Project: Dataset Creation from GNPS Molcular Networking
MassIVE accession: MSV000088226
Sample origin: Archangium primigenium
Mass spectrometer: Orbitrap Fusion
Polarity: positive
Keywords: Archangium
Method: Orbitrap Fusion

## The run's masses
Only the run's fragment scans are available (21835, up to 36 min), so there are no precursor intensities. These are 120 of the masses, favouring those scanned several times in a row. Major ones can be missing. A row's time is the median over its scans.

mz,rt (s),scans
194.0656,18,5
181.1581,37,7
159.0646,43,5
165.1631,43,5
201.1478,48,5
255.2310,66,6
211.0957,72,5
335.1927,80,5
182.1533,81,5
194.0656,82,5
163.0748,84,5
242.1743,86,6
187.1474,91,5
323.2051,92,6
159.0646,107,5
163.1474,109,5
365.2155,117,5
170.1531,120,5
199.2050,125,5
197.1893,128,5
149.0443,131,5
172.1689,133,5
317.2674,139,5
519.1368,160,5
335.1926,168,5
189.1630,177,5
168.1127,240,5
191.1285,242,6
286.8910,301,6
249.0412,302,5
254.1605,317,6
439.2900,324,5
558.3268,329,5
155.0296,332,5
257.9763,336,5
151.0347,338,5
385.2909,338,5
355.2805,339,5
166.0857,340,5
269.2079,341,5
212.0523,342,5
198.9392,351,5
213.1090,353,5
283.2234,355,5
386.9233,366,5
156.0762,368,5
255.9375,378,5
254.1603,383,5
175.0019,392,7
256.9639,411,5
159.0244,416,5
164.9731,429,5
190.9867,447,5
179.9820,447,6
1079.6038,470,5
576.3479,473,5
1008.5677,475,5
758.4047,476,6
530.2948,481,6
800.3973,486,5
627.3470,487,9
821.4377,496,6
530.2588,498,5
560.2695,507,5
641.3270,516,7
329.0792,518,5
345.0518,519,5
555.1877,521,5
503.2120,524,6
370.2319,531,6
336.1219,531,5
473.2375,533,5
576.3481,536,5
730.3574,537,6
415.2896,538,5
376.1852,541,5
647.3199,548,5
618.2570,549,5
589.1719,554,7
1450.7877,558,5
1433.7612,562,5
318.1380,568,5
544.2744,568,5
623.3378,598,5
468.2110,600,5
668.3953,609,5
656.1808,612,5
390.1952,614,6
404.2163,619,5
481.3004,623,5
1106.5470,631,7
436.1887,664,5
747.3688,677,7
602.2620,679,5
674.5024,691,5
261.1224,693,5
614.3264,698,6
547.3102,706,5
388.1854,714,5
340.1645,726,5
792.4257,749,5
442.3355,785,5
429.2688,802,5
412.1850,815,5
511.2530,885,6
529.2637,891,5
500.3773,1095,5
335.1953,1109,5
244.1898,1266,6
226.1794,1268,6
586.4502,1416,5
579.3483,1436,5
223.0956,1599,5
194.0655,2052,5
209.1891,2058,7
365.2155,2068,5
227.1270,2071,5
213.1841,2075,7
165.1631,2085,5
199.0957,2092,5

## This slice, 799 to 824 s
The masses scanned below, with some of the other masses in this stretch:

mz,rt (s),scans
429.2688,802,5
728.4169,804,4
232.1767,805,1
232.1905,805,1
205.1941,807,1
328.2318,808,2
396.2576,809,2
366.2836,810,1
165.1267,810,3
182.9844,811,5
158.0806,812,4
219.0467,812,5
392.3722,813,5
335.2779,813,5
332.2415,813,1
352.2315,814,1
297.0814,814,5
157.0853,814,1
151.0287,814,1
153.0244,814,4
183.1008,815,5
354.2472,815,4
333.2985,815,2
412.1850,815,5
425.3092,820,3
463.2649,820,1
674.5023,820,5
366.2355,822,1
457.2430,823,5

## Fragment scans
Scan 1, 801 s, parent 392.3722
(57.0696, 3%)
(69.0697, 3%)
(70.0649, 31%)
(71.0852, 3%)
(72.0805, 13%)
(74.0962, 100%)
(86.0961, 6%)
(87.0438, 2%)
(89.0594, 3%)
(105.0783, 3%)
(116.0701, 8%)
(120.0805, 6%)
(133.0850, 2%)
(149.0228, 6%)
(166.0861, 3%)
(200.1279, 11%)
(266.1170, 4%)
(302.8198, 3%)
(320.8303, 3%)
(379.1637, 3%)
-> Best ion formula, uncertain: C22H50NO4+. This spectrum alone may not be enough to confirm it. (p = 0.63)

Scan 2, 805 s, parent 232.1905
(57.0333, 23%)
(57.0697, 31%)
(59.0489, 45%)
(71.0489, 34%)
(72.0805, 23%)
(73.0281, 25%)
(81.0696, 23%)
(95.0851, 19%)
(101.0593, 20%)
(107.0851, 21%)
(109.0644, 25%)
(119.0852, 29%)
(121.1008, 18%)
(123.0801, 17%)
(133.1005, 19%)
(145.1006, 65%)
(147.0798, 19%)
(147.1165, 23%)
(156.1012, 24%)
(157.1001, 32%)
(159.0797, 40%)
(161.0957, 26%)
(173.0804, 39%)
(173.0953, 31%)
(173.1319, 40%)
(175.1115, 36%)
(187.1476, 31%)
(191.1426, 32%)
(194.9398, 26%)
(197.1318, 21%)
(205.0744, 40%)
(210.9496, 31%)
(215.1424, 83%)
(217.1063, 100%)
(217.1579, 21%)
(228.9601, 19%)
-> Best ion formula, uncertain: C12H26NO3+. Much of the strong signal is not assigned to this ion.

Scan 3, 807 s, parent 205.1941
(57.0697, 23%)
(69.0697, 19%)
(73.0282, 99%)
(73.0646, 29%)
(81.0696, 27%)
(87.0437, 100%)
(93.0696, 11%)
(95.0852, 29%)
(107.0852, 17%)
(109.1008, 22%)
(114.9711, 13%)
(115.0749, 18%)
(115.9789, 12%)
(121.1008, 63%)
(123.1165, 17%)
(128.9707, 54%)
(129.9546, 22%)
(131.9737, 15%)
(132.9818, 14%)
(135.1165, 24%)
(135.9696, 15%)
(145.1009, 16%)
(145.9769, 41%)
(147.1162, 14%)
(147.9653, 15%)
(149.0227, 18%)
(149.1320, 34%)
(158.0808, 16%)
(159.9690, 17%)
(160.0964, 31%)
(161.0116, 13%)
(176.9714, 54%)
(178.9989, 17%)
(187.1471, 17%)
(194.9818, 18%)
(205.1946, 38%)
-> The ion is C15H25+. Much of the strong signal is not assigned to this ion.

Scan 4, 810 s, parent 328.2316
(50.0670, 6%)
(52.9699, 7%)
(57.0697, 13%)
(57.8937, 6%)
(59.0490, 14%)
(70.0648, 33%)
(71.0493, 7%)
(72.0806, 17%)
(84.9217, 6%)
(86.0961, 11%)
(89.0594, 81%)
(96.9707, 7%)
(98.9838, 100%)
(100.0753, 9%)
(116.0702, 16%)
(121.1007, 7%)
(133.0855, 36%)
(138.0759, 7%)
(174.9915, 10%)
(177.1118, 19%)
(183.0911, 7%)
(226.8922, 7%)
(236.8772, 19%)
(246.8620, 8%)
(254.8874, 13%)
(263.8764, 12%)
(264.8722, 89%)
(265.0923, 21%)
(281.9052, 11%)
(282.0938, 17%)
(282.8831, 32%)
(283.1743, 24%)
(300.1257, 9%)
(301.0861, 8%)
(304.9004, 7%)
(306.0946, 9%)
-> Best ion formula, uncertain: C14H34NO7+. A better scan would help confirm this. Much of the strong signal is not assigned to this ion.

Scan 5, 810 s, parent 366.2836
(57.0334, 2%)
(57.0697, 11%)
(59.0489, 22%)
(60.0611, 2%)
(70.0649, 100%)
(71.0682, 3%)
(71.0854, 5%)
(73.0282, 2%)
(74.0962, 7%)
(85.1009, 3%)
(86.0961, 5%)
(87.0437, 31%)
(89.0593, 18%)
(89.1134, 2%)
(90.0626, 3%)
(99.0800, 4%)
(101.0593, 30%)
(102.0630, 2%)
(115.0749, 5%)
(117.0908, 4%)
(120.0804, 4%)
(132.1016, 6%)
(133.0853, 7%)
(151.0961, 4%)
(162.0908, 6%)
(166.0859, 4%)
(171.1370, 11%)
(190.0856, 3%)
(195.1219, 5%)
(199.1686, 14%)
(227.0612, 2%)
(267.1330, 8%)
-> Best ion formula, uncertain: C18H40NO6+. This spectrum alone may not be enough to confirm it. (p = 0.72).
Assigned peaks: 199.1686: C12H23O2+ | 195.1219: C8H19O5+ | 171.1370: C10H19O2+ | 166.0859: C9H12NO2+ | 162.0908: C10H12NO+ | 133.0853: C6H13O3+ | 115.0749: C6H11O2+ | 101.0593: C5H9O2+ | 89.0593: C4H9O2+ | 87.0437: C4H7O2+ | 71.0854: C5H11+ | 59.0489: C3H7O+ | 57.0697: C4H9+

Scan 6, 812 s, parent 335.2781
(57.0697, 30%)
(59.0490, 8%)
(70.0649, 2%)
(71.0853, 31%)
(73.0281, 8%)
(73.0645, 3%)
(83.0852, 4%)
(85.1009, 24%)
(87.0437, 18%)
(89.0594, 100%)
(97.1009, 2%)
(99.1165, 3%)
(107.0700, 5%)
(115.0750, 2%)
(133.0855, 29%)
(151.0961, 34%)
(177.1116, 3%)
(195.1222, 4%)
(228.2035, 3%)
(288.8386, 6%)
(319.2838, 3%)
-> Tentatively 2-[2-[2-(2-decoxyethoxy)ethoxy]ethoxy]ethanol, CCCCCCCCCCOCCOCCOCCOCCO or a related isomer (C18H38O5, [M+H]+). (p = 0.67). Class: Organooxygen compounds.
Assigned peaks: 195.1222: C8H19O5+ | 151.0961: C6H15O4+ | 107.0700: C4H11O3+ | 87.0437: C4H7O2+ | 85.1009: C6H13+ | 83.0852: C6H11+ | 73.0281: C3H5O2+ | 71.0853: C5H11+ | 59.0490: C3H7O+ | 57.0697: C4H9+

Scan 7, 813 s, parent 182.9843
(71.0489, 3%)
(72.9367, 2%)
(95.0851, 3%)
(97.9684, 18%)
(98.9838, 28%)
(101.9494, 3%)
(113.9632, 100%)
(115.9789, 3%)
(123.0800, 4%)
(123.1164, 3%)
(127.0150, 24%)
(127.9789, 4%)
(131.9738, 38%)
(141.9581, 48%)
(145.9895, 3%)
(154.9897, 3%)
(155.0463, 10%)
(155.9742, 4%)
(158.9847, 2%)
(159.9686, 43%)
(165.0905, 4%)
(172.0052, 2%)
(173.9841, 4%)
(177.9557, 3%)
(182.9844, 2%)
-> Probably not a sample metabolite as such: iron adduct ion, FeC5H7N2O2+. (p = 0.93)

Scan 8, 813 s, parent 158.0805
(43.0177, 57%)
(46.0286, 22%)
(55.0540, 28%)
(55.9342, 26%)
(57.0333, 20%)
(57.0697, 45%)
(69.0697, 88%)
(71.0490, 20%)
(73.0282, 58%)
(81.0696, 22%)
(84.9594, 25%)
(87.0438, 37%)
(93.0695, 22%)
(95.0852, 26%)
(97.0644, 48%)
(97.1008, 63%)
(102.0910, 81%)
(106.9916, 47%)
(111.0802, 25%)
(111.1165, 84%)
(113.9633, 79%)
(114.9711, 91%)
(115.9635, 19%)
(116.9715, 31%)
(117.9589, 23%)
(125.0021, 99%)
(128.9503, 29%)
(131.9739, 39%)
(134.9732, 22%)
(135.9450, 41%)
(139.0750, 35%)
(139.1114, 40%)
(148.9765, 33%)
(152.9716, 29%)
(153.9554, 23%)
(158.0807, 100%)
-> Best ion formula, uncertain: C7H12NO3+. This spectrum alone may not be enough to confirm it.

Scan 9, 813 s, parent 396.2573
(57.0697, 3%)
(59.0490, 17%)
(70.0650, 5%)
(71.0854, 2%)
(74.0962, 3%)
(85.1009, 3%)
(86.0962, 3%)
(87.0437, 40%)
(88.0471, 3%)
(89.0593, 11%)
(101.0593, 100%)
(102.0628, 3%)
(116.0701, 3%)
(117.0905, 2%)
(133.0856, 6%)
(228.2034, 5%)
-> Formula candidates: C18H38NO8+, score 0.78. If right, neutral C18H34O8, [M+NH4]+. Under C18H38NO8+: assigned ions: 133.0856 C6H13O3+, 101.0593 C5H9O2+, 89.0593 C4H9O2+, 87.0437 C4H7O2+, 59.0490 C3H7O+. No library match.

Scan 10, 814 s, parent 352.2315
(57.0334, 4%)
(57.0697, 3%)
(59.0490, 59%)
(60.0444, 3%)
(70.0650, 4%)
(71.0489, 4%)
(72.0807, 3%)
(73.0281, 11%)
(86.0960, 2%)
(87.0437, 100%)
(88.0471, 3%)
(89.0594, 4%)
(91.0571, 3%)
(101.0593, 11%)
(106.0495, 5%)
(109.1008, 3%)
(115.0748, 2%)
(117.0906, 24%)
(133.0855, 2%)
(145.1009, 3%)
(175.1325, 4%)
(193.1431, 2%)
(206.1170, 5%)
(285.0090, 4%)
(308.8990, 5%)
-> Ion C16H34NO7+, likely [M+NH4]+ of C16H30O7; structure open. (p = 0.75).
Assigned peaks: 117.0906: C6H13O2+ | 101.0593: C5H9O2+ | 89.0594: C4H9O2+ | 87.0437: C4H7O2+ | 73.0281: C3H5O2+ | 59.0490: C3H7O+ | 57.0334: C3H5O+

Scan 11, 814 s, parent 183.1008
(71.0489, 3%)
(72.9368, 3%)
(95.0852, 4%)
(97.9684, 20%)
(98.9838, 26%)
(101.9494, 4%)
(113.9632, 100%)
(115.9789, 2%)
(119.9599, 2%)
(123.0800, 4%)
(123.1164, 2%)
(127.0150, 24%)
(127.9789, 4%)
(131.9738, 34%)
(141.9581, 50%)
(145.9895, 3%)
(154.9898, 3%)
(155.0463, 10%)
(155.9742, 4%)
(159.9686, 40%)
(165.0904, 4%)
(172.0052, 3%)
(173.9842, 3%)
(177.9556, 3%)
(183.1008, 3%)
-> Best ion formula, uncertain: C10H15O3+. This ion alone may not settle the call. Much of the strong signal is not assigned to this ion.

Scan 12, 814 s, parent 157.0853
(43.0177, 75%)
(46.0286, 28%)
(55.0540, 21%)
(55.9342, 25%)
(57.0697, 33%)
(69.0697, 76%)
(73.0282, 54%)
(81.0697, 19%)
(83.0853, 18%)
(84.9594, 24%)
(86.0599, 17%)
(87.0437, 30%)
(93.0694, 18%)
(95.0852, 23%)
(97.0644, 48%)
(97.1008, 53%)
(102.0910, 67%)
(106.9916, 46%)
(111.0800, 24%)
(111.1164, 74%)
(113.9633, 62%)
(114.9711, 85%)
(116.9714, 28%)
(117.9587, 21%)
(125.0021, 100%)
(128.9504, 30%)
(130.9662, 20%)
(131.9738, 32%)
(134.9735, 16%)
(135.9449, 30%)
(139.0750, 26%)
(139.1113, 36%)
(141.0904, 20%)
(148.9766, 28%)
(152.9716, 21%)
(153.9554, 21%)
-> Ion C8H13O3+, likely [M+H]+ of C8H12O3; structure open. Much of the strong signal is not assigned to this ion.

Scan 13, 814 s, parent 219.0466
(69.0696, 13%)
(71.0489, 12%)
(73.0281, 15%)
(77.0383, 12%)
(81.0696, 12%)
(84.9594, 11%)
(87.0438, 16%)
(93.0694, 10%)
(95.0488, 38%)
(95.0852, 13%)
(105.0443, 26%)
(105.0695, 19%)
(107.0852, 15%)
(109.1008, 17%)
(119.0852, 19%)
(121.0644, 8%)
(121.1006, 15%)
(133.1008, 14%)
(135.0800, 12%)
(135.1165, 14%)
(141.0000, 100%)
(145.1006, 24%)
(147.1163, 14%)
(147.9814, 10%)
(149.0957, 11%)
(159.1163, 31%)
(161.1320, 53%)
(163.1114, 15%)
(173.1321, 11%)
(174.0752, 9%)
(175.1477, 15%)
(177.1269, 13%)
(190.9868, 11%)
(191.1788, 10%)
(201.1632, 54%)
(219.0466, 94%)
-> Best structure, with high confidence: Diphenylsulfone, O=S(=O)(c1ccccc1)c1ccccc1 (C12H10O2S, [M+H]+).

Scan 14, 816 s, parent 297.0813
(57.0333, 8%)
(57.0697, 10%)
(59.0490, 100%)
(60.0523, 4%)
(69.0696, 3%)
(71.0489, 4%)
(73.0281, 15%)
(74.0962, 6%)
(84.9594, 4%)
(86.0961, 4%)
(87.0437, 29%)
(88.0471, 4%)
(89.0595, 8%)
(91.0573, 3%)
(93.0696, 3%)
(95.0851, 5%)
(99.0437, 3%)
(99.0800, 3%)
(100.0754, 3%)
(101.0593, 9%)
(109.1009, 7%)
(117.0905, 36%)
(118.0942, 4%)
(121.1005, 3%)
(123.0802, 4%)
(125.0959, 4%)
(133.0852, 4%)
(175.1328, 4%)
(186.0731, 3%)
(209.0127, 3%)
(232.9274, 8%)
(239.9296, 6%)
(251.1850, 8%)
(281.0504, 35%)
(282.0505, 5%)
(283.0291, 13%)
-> Fragments with one fitting formula: 101.0593 C5H9O2+, 95.0851 C7H11+, 89.0595 C4H9O2+, 87.0437 C4H7O2+, 74.0962 C4H12N+, 73.0281 C3H5O2+, 59.0490 C3H7O+, 57.0697 C4H9+, 57.0333 C3H5O+. No formula scored well. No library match.

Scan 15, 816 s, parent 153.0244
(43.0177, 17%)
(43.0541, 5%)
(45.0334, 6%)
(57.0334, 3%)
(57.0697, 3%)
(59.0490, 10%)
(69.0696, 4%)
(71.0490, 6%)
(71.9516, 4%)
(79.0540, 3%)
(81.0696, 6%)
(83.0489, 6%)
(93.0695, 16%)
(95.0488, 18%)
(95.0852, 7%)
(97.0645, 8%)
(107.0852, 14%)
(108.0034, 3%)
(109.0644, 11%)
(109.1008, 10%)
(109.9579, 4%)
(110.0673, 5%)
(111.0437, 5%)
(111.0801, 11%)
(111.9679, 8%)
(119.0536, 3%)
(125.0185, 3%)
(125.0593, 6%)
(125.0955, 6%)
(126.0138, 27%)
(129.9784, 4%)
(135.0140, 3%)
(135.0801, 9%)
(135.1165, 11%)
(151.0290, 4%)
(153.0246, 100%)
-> Losses from the precursor: H2O to 135.0140, HCN to 126.0138, CH3NO to 108.0034. Fragments with one fitting formula: 79.0540 C6H7+. No formula scored well. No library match.

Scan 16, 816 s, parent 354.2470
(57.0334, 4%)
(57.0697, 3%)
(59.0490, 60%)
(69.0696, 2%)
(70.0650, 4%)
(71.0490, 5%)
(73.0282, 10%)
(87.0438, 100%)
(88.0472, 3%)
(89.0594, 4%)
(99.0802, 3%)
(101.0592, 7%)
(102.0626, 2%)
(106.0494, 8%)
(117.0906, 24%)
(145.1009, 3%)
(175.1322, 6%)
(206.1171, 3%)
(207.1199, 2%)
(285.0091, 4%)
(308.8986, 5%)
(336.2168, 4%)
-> Best ion formula, uncertain: C16H36NO7+. (p = 0.83).
Assigned peaks: 175.1322: C9H19O3+ | 117.0906: C6H13O2+ | 101.0592: C5H9O2+ | 87.0438: C4H7O2+ | 73.0282: C3H5O2+ | 71.0490: C4H7O+ | 59.0490: C3H7O+ | 57.0334: C3H5O+

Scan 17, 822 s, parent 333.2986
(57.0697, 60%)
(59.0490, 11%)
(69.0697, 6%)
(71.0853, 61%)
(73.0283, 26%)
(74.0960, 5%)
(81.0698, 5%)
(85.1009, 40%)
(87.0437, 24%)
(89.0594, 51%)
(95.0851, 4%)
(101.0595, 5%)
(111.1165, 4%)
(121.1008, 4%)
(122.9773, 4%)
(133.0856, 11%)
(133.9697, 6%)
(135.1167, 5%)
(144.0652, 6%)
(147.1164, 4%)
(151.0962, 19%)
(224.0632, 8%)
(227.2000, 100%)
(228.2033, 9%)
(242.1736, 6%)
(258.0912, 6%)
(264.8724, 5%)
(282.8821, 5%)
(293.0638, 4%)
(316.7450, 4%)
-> The ion is C19H41O4+. (p = 0.98). Class: Organooxygen compounds.
Assigned peaks: 151.0962: C6H15O4+ | 135.1167: C10H15+ | 121.1008: C9H13+ | 101.0595: C5H9O2+ | 95.0851: C7H11+ | 87.0437: C4H7O2+ | 85.1009: C6H13+ | 81.0698: C6H9+ | 73.0283: C3H5O2+ | 71.0853: C5H11+ | 69.0697: C5H9+ | 59.0490: C3H7O+ | 57.0697: C4H9+

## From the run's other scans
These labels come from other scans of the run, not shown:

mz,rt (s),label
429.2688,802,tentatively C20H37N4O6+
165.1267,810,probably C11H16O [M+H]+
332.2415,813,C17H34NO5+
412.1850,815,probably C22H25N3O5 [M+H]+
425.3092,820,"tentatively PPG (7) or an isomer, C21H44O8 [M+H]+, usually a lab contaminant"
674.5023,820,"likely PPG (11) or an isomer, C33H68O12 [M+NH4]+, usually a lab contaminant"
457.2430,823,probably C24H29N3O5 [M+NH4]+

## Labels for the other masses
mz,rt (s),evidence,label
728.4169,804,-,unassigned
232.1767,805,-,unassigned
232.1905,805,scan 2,tentatively C12H26NO3+ (the spectrum may be mixed)
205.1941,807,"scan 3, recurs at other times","probably C15H25+ (the spectrum may be mixed) (perhaps background, or a peak's tail)"
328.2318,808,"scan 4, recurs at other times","tentatively C14H34NO7+ (the spectrum may be mixed) (perhaps background, or a peak's tail)"
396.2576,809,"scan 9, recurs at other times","unassigned (perhaps background, or a peak's tail)"
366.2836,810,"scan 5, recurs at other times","tentatively C18H40NO6+ (perhaps background, or a peak's tail)"
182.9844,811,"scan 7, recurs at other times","probably an iron adduct ion (perhaps background, or a peak's tail)"
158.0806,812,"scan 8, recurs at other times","tentatively C7H12NO3+ (perhaps background, or a peak's tail)"
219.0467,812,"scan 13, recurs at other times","likely Diphenylsulfone, C12H10O2S [M+H]+, usually a lab contaminant (perhaps background, or a peak's tail)"
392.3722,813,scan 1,tentatively C22H50NO4+
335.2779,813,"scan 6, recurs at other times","tentatively 2-[2-[2-(2-decoxyethoxy)ethoxy]ethoxy]ethanol or an isomer, C18H38O5 [M+H]+, usually a lab contaminant (perhaps background, or a peak's tail)"
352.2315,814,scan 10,probably C16H30O7 [M+NH4]+
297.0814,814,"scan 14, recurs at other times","unassigned (perhaps background, or a peak's tail)"
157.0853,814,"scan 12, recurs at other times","probably C8H12O3 [M+H]+ (the spectrum may be mixed) (perhaps background, or a peak's tail)"
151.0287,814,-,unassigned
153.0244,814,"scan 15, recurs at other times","unassigned (perhaps background, or a peak's tail)"
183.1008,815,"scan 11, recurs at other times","tentatively C10H15O3+ (the spectrum may be mixed) (perhaps background, or a peak's tail)"
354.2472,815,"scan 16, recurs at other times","tentatively C16H36NO7+ (perhaps background, or a peak's tail)"
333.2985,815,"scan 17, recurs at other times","C19H41O4+ (perhaps background, or a peak's tail)"
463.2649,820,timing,"probably [M+K]+ of the molecule that gives 425.3092 (tentatively PPG (7) or an isomer), usually a lab contaminant"
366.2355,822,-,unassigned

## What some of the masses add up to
- At 820 s, 2 masses probably come from one molecule, tentatively PPG (7) or an isomer (C21H44O8), usually a lab contaminant: 425.3092 [M+H]+ and 463.2649 [M+K]+.